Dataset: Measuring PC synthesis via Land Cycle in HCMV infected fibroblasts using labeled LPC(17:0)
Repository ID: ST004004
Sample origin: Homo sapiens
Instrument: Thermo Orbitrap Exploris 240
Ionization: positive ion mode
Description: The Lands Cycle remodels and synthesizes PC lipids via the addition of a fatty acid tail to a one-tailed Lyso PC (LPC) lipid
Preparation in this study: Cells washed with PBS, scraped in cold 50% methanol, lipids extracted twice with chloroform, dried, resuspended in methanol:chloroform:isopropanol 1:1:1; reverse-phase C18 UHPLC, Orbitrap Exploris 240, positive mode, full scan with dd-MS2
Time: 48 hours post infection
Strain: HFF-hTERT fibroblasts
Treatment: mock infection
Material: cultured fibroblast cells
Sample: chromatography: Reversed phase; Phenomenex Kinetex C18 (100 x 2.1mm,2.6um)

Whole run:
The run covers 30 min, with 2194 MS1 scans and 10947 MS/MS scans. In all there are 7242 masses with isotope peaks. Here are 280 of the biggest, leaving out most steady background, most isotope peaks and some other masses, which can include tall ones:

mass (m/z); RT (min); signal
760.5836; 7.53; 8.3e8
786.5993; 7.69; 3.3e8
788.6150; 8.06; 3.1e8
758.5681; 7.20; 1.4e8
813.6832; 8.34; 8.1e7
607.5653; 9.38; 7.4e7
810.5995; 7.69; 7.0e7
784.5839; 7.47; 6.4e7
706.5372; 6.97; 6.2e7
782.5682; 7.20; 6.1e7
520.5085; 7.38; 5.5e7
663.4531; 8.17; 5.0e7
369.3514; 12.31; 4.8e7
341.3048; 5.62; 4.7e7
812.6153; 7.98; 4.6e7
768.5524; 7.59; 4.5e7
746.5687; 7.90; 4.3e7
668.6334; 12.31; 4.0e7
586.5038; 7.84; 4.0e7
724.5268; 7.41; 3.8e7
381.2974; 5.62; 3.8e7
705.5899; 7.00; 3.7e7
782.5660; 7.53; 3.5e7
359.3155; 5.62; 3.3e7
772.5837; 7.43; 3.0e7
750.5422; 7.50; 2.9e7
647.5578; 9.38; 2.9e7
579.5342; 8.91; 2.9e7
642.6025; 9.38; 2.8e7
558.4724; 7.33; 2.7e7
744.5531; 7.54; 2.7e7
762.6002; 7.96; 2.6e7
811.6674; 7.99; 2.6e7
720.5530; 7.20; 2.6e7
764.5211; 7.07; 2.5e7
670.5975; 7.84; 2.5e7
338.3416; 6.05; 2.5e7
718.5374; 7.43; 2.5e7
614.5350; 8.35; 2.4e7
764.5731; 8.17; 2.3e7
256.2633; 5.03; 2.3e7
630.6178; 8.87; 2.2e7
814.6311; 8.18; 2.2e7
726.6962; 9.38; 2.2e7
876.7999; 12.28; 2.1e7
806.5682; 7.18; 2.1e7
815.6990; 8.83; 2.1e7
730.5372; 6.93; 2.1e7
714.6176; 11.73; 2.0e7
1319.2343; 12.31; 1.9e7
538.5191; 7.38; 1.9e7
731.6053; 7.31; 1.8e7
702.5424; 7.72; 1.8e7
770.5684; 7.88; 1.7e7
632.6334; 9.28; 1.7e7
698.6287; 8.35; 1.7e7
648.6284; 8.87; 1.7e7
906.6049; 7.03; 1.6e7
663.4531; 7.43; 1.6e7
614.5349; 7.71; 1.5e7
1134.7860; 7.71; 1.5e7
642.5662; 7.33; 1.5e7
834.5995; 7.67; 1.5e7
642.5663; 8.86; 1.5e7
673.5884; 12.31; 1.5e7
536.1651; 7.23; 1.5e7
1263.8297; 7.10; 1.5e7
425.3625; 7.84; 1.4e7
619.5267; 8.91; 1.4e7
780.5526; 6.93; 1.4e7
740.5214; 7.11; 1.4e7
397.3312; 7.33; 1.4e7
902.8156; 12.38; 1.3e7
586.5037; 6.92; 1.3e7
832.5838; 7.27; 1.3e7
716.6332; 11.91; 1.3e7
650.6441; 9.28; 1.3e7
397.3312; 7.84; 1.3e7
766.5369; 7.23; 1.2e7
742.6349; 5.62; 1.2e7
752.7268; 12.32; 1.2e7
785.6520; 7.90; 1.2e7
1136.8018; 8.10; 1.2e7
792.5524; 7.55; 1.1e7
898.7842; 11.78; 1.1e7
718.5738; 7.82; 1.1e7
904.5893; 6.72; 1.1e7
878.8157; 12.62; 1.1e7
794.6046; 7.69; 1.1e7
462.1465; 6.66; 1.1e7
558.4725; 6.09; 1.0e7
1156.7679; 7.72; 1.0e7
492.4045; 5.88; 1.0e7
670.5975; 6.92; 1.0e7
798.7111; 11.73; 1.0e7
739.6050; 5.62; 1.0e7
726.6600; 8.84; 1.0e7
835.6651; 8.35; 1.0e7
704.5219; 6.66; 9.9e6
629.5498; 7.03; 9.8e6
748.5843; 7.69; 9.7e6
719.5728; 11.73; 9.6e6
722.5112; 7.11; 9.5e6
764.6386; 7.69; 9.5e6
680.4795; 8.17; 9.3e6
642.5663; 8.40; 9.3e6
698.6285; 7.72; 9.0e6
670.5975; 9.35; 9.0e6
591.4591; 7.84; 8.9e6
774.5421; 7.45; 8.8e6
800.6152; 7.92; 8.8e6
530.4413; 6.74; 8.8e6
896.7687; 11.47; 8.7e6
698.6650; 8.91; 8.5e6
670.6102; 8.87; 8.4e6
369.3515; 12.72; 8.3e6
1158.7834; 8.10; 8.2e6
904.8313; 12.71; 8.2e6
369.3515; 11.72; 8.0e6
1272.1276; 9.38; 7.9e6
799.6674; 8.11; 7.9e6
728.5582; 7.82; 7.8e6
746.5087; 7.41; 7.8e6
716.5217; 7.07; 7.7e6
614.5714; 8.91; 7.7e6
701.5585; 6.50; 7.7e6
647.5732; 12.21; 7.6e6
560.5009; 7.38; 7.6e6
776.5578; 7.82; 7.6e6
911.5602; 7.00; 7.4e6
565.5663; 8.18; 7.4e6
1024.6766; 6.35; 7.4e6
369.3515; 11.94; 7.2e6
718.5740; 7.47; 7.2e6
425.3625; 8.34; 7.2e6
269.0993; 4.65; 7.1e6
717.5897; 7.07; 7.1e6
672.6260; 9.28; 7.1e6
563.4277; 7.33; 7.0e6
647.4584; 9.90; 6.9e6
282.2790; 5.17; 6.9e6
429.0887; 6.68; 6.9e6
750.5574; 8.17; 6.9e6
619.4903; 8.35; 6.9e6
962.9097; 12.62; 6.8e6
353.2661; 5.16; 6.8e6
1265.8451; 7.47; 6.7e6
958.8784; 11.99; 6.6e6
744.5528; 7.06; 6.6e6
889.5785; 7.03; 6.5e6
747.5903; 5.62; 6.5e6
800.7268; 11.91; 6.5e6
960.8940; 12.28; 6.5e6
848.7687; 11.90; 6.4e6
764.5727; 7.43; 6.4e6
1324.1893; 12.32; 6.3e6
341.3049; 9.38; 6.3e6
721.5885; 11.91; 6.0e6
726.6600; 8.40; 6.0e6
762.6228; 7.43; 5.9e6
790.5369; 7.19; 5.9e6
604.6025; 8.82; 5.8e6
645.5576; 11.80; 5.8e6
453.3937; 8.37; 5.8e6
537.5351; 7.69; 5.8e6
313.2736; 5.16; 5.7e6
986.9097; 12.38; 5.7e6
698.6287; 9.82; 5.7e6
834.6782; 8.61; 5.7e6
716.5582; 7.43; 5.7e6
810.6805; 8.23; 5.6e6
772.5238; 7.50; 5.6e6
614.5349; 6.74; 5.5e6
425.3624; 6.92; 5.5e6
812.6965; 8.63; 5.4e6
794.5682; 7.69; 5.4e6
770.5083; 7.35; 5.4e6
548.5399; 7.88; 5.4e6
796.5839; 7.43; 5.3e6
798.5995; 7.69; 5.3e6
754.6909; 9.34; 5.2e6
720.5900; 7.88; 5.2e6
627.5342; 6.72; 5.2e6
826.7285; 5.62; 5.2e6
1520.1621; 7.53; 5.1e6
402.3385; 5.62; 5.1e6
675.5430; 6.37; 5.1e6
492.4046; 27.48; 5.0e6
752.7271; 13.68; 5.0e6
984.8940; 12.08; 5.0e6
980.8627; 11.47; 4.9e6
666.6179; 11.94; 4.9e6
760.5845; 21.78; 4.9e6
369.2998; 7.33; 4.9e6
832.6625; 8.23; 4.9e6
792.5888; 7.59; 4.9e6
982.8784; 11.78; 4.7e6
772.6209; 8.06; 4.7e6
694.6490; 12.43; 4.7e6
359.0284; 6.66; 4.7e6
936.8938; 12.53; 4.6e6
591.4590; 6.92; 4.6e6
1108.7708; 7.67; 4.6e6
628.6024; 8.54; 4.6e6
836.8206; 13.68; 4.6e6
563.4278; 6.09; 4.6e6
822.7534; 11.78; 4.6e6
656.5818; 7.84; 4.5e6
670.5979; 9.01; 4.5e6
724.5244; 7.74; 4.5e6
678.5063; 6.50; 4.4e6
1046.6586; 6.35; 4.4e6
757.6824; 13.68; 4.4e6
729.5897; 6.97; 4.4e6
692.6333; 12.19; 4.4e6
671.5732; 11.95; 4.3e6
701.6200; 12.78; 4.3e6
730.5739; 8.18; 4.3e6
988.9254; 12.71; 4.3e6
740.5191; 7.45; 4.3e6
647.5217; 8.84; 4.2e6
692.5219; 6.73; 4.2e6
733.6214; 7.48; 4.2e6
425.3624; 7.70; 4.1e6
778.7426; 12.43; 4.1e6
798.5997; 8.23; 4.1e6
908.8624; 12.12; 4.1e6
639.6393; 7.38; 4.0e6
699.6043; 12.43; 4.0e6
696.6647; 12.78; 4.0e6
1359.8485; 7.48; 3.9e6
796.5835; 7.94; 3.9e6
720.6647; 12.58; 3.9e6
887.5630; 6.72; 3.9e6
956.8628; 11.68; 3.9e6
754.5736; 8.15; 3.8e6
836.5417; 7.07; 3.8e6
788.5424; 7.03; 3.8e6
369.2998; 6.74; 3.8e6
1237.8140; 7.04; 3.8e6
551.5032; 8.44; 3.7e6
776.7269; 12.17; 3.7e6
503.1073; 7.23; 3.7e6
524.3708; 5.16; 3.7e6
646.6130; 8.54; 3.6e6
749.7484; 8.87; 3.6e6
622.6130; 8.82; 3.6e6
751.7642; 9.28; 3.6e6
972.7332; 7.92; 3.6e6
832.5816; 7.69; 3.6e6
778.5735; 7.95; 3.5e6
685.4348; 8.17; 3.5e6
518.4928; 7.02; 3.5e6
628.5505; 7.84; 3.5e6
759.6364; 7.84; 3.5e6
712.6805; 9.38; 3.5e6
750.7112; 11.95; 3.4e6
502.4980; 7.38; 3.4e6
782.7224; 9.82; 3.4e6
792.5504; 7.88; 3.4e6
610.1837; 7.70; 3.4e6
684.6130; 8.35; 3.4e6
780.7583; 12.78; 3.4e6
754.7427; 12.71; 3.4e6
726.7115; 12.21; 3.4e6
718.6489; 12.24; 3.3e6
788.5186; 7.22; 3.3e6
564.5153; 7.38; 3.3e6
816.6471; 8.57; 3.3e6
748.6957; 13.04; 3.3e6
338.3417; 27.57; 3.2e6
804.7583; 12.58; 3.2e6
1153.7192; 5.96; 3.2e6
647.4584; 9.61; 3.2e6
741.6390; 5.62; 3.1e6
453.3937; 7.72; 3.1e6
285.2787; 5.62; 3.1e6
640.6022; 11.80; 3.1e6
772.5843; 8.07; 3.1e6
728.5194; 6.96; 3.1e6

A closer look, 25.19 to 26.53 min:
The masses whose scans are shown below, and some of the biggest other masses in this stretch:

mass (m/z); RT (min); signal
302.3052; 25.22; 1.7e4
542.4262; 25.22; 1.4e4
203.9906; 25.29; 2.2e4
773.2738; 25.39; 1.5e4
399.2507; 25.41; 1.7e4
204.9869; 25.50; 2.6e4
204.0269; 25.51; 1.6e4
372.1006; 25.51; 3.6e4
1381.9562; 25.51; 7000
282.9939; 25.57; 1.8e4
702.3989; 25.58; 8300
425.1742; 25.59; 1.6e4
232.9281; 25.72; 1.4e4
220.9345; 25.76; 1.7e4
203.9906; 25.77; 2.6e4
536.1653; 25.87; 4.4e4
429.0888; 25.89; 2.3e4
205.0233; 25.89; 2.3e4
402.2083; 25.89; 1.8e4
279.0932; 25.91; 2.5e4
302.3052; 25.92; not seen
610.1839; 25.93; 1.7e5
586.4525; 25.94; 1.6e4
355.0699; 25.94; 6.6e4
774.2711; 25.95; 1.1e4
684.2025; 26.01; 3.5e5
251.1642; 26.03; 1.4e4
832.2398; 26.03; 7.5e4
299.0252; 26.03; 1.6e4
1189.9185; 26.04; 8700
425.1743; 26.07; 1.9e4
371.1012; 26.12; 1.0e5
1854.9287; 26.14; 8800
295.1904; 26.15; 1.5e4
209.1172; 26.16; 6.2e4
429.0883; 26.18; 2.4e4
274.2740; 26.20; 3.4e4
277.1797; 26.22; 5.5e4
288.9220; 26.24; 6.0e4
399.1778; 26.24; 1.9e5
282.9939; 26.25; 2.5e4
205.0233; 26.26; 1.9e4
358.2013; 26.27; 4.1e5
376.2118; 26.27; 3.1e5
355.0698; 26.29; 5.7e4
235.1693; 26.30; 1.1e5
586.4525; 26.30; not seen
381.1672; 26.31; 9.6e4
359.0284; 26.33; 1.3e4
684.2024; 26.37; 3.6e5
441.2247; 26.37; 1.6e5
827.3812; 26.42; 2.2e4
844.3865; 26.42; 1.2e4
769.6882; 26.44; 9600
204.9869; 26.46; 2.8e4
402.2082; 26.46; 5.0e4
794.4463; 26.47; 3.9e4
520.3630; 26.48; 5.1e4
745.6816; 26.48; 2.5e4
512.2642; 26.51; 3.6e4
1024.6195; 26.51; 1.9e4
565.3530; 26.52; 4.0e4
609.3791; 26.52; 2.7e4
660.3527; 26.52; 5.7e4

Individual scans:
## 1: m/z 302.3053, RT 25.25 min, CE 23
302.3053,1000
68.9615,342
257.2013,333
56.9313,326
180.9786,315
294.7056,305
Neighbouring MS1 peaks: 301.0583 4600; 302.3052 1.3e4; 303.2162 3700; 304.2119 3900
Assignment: Tentative composition C18H40NO2+. Much of the strong signal is not assigned to this ion.

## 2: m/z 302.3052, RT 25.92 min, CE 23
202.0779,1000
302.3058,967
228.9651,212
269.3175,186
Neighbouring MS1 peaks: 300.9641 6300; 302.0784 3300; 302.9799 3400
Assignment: Ion formula C18H40NO2+; adduct and structure open. Much of the strong signal is not assigned to this ion.

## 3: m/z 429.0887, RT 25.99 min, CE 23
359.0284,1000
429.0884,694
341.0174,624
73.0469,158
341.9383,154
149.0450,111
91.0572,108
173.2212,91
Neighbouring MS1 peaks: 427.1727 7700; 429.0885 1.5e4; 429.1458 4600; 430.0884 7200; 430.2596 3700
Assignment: Reads as siloxane background ion.

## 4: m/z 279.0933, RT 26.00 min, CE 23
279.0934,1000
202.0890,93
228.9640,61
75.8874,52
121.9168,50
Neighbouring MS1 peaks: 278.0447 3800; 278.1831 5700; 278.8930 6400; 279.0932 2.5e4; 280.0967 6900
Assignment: Tentative composition C18H16OP+. This scan alone may not settle the call.

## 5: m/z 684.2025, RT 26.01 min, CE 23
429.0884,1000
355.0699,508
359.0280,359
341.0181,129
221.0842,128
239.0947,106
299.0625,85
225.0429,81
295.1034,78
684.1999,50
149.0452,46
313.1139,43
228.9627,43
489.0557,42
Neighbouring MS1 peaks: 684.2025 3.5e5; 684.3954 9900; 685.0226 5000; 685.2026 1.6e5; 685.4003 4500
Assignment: Reads as siloxane background ion.

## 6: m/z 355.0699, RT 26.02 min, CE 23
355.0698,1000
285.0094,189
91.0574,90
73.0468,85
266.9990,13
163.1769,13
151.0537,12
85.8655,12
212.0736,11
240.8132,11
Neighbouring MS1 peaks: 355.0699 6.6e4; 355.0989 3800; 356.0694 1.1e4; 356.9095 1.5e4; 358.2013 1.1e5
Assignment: Reads as siloxane background ion.

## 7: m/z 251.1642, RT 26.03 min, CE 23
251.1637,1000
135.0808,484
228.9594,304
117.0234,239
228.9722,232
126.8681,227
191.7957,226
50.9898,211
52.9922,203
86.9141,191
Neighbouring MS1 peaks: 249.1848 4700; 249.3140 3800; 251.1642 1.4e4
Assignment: Tentative composition C15H23O3+.

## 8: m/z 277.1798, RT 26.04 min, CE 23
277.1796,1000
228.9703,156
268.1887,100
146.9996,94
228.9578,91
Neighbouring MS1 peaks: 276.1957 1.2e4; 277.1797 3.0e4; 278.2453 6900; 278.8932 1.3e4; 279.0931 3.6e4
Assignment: Tentative composition C17H25O3+. This scan alone may not settle the call.

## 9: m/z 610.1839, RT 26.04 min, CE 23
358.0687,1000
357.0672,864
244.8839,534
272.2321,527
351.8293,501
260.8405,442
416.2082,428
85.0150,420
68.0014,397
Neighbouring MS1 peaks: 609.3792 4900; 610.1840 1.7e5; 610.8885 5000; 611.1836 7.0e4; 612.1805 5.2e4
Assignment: Reads as siloxane background ion. This scan alone may not settle the call.

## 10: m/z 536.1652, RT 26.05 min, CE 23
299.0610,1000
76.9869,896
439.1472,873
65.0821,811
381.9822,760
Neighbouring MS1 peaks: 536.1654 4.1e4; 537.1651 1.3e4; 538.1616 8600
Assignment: Reads as siloxane background ion. This scan alone may not settle the call.

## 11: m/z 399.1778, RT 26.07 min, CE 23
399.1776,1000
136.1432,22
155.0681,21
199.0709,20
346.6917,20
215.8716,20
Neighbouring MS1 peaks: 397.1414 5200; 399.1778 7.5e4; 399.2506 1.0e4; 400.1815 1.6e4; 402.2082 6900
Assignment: Tentative composition C21H28NaO6+.

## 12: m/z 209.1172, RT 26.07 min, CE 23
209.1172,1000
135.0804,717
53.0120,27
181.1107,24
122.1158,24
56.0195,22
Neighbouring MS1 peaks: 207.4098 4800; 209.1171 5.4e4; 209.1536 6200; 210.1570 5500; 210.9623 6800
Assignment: C12H17O3+; most likely C12H16O3 as [M+H]+. No structure assigned.
Peak formulas, by exact mass: m/z 135.0804 C9H11O+ (loss of C3H6O2) | m/z 209.1172 C12H17O3+ (precursor)

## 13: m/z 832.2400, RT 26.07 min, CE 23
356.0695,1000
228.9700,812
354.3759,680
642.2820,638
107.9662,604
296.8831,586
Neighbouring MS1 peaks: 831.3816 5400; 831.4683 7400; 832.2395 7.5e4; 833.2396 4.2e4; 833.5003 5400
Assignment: Reads as siloxane background ion. This scan alone may not settle the call.

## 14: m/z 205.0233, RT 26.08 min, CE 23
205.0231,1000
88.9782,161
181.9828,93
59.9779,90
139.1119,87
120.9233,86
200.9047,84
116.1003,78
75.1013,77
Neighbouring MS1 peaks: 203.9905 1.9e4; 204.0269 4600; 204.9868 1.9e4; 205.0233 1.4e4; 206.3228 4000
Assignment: Reads as inorganic or metal-containing ion. The spectrum may be mixed.

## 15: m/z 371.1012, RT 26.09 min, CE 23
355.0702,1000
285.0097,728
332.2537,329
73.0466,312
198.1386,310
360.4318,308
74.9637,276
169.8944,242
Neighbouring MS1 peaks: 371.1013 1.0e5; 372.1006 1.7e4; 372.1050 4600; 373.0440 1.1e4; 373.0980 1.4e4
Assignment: Reads as siloxane background ion. This scan alone may not settle the call.

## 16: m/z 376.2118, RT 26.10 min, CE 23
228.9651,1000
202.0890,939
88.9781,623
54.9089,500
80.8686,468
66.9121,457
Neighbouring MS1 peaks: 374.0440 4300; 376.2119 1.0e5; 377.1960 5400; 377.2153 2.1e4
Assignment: Tentative composition C21H30NO5+. This ion alone may not settle the call. Much of the strong signal is not assigned to this ion.

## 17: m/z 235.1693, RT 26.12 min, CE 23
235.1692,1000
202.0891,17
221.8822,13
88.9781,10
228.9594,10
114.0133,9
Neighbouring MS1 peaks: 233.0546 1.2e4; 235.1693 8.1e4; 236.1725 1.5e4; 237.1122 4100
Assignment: Ion formula C15H23O2+; adduct and structure open. This scan alone may not settle the call.

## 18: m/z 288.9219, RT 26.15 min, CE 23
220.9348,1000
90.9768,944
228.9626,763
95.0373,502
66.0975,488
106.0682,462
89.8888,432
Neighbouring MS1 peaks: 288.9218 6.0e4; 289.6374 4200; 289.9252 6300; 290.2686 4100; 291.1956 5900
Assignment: Reads as inorganic or metal-containing ion.

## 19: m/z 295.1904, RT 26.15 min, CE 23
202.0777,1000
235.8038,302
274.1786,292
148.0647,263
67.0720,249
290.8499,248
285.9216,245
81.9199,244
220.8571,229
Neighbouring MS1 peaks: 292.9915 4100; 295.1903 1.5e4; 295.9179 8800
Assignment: Tentative composition C17H27O4+. This ion alone may not settle the call. Much of the strong signal is not assigned to this ion.

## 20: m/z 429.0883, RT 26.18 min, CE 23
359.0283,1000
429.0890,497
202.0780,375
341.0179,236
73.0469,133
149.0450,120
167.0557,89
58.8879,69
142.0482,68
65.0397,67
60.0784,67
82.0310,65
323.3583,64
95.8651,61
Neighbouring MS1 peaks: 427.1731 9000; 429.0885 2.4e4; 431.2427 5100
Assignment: Reads as siloxane background ion.

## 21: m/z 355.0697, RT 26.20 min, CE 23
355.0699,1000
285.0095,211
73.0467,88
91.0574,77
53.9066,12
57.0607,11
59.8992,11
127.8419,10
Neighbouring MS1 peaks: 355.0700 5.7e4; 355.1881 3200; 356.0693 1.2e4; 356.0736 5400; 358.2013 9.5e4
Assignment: Reads as siloxane background ion.

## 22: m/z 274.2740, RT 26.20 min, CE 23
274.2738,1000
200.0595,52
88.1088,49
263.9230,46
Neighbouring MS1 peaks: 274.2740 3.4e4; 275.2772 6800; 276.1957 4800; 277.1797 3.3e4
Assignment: Tentative composition C16H36NO2+.

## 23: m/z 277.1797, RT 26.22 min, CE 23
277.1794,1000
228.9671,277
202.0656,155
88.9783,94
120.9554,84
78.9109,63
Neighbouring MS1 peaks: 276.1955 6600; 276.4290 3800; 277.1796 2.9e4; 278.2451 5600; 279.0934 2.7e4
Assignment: Ion formula C17H25O3+; adduct and structure open. This scan alone may not settle the call.

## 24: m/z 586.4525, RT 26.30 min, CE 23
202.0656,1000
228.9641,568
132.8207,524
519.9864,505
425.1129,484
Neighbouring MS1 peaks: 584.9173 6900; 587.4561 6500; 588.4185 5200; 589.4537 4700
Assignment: Tentative composition C29H64NO10+. This scan alone may not settle the call. Much of the strong signal is not assigned to this ion.

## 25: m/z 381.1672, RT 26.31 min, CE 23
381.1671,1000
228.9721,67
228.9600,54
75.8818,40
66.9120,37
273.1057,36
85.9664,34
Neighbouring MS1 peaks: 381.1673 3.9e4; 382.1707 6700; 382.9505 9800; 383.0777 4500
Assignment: Tentative composition C21H26NaO5+. This ion alone may not settle the call.

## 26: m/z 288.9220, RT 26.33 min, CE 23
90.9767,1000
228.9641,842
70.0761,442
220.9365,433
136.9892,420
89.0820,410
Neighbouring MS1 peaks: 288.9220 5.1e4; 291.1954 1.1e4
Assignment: Reads as inorganic or metal-containing ion. This scan alone may not settle the call.

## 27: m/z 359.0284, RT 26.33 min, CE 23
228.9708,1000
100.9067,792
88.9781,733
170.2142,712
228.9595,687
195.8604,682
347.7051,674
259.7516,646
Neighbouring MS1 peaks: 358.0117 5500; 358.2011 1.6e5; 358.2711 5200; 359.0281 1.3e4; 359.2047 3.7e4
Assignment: Reads as inorganic or metal-containing ion. The spectrum may be mixed.

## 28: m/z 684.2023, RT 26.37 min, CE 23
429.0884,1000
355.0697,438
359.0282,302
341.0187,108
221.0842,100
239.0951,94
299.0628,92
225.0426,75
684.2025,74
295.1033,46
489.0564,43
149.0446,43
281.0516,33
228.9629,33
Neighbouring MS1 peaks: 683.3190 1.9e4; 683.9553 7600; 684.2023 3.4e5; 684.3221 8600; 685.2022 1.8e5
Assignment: Reads as siloxane background ion.

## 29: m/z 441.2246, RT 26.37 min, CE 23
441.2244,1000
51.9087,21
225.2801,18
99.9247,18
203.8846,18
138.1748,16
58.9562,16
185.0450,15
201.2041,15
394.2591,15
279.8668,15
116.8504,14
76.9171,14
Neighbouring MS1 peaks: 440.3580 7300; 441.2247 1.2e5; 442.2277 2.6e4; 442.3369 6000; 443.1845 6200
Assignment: Tentative composition C24H34NaO6+. This ion alone may not settle the call.

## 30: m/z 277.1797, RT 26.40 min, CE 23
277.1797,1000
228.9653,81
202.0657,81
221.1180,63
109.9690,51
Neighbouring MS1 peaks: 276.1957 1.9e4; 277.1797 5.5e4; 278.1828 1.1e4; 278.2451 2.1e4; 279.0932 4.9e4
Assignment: Ion formula C17H25O3+; adduct and structure open. This scan alone may not settle the call.

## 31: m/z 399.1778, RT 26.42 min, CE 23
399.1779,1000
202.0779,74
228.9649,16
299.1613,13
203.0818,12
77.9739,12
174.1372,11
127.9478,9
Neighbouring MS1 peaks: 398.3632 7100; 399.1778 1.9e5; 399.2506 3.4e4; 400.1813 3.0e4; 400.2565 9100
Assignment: Tentative composition C21H28NaO6+. This scan alone may not settle the call.
Peak formulas, by exact mass: m/z 202.0779 C16H10+• | m/z 299.1613 C17H24NaO3+ | m/z 399.1779 C21H28NaO6+ (precursor)

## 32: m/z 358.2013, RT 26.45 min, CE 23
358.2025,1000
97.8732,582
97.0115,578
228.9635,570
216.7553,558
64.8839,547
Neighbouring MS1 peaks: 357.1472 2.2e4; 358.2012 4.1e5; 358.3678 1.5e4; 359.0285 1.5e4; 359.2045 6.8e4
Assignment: Ion formula C21H28NO4+; adduct and structure open. This scan alone may not settle the call.

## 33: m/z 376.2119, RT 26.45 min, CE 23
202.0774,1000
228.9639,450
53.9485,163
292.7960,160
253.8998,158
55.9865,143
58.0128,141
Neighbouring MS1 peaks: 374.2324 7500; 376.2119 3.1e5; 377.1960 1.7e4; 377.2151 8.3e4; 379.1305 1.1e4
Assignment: Tentative composition C21H30NO5+. This ion alone may not settle the call. Much of the strong signal is not assigned to this ion.

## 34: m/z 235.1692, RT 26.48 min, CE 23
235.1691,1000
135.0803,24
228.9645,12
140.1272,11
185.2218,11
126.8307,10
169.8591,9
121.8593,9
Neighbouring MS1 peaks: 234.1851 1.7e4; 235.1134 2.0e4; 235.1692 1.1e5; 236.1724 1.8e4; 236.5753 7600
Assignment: Tentative composition C15H23O2+.

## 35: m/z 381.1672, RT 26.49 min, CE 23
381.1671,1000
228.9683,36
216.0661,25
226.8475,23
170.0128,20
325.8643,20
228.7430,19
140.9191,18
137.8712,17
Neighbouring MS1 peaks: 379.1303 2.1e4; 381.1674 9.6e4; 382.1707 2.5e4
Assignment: Tentative composition C21H26NaO5+. This ion alone may not settle the call.

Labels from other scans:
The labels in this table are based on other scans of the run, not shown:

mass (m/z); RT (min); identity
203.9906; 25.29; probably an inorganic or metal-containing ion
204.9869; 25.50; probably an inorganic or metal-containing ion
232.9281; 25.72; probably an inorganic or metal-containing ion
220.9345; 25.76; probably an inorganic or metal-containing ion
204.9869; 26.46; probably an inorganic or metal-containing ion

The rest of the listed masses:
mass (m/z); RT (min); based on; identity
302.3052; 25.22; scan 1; tentatively C18H40NO2+ (the spectrum may be mixed)
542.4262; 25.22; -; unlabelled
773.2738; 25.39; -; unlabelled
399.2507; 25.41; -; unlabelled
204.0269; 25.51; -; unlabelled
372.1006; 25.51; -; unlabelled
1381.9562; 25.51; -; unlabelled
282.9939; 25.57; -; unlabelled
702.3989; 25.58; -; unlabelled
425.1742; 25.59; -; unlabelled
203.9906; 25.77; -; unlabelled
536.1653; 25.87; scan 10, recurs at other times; probably a siloxane background ion (perhaps background, or a peak's tail)
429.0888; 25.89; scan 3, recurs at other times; probably a siloxane background ion (perhaps background, or a peak's tail)
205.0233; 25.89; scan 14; probably an inorganic or metal-containing ion
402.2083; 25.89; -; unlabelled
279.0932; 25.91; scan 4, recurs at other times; tentatively C18H16OP+ (perhaps background, or a peak's tail)
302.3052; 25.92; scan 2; probably C18H40NO2+ (the spectrum may be mixed) (not in the survey scan, so doubtful)
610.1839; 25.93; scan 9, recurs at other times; probably a siloxane background ion (perhaps background, or a peak's tail)
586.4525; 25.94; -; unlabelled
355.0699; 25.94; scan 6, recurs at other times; probably a siloxane background ion (perhaps background, or a peak's tail)
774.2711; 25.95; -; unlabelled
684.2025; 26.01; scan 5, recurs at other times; probably a siloxane background ion (perhaps background, or a peak's tail)
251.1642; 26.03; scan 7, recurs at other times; tentatively C15H23O3+ (perhaps background, or a peak's tail)
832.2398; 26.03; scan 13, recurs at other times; probably a siloxane background ion (perhaps background, or a peak's tail)
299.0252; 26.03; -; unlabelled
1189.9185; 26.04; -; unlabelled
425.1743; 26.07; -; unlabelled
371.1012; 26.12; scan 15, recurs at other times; probably a siloxane background ion (perhaps background, or a peak's tail)
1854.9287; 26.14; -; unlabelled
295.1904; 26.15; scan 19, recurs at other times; tentatively C17H27O4+ (the spectrum may be mixed) (perhaps background, or a peak's tail)
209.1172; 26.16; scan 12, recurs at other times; probably C12H16O3 [M+H]+ (perhaps background, or a peak's tail)
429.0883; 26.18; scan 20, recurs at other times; probably a siloxane background ion (perhaps background, or a peak's tail)
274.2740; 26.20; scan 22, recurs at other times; tentatively C16H36NO2+ (perhaps background, or a peak's tail)
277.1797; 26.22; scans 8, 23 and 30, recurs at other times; tentatively C17H25O3+ (perhaps background, or a peak's tail)
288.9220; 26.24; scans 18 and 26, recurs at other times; probably an inorganic or metal-containing ion (perhaps background, or a peak's tail)
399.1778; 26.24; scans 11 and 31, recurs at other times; tentatively C21H28NaO6+ (perhaps background, or a peak's tail)
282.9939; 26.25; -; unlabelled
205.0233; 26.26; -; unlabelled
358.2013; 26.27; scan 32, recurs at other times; probably C21H28NO4+ (perhaps background, or a peak's tail)
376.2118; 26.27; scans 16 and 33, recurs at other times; tentatively C21H30NO5+ (the spectrum may be mixed) (perhaps background, or a peak's tail)
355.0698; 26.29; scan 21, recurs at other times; probably a siloxane background ion (perhaps background, or a peak's tail)
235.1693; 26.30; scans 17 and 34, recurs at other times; probably C15H23O2+ (perhaps background, or a peak's tail)
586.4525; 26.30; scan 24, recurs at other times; tentatively C29H64NO10+ (the spectrum may be mixed) (not in the survey scan, so doubtful) (perhaps background, or a peak's tail)
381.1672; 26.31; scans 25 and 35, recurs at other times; tentatively C21H26NaO5+ (perhaps background, or a peak's tail)
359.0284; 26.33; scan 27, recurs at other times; probably an inorganic or metal-containing ion (perhaps background, or a peak's tail)
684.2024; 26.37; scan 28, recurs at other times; probably a siloxane background ion (perhaps background, or a peak's tail)
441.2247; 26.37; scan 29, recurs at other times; tentatively C24H34NaO6+ (perhaps background, or a peak's tail)
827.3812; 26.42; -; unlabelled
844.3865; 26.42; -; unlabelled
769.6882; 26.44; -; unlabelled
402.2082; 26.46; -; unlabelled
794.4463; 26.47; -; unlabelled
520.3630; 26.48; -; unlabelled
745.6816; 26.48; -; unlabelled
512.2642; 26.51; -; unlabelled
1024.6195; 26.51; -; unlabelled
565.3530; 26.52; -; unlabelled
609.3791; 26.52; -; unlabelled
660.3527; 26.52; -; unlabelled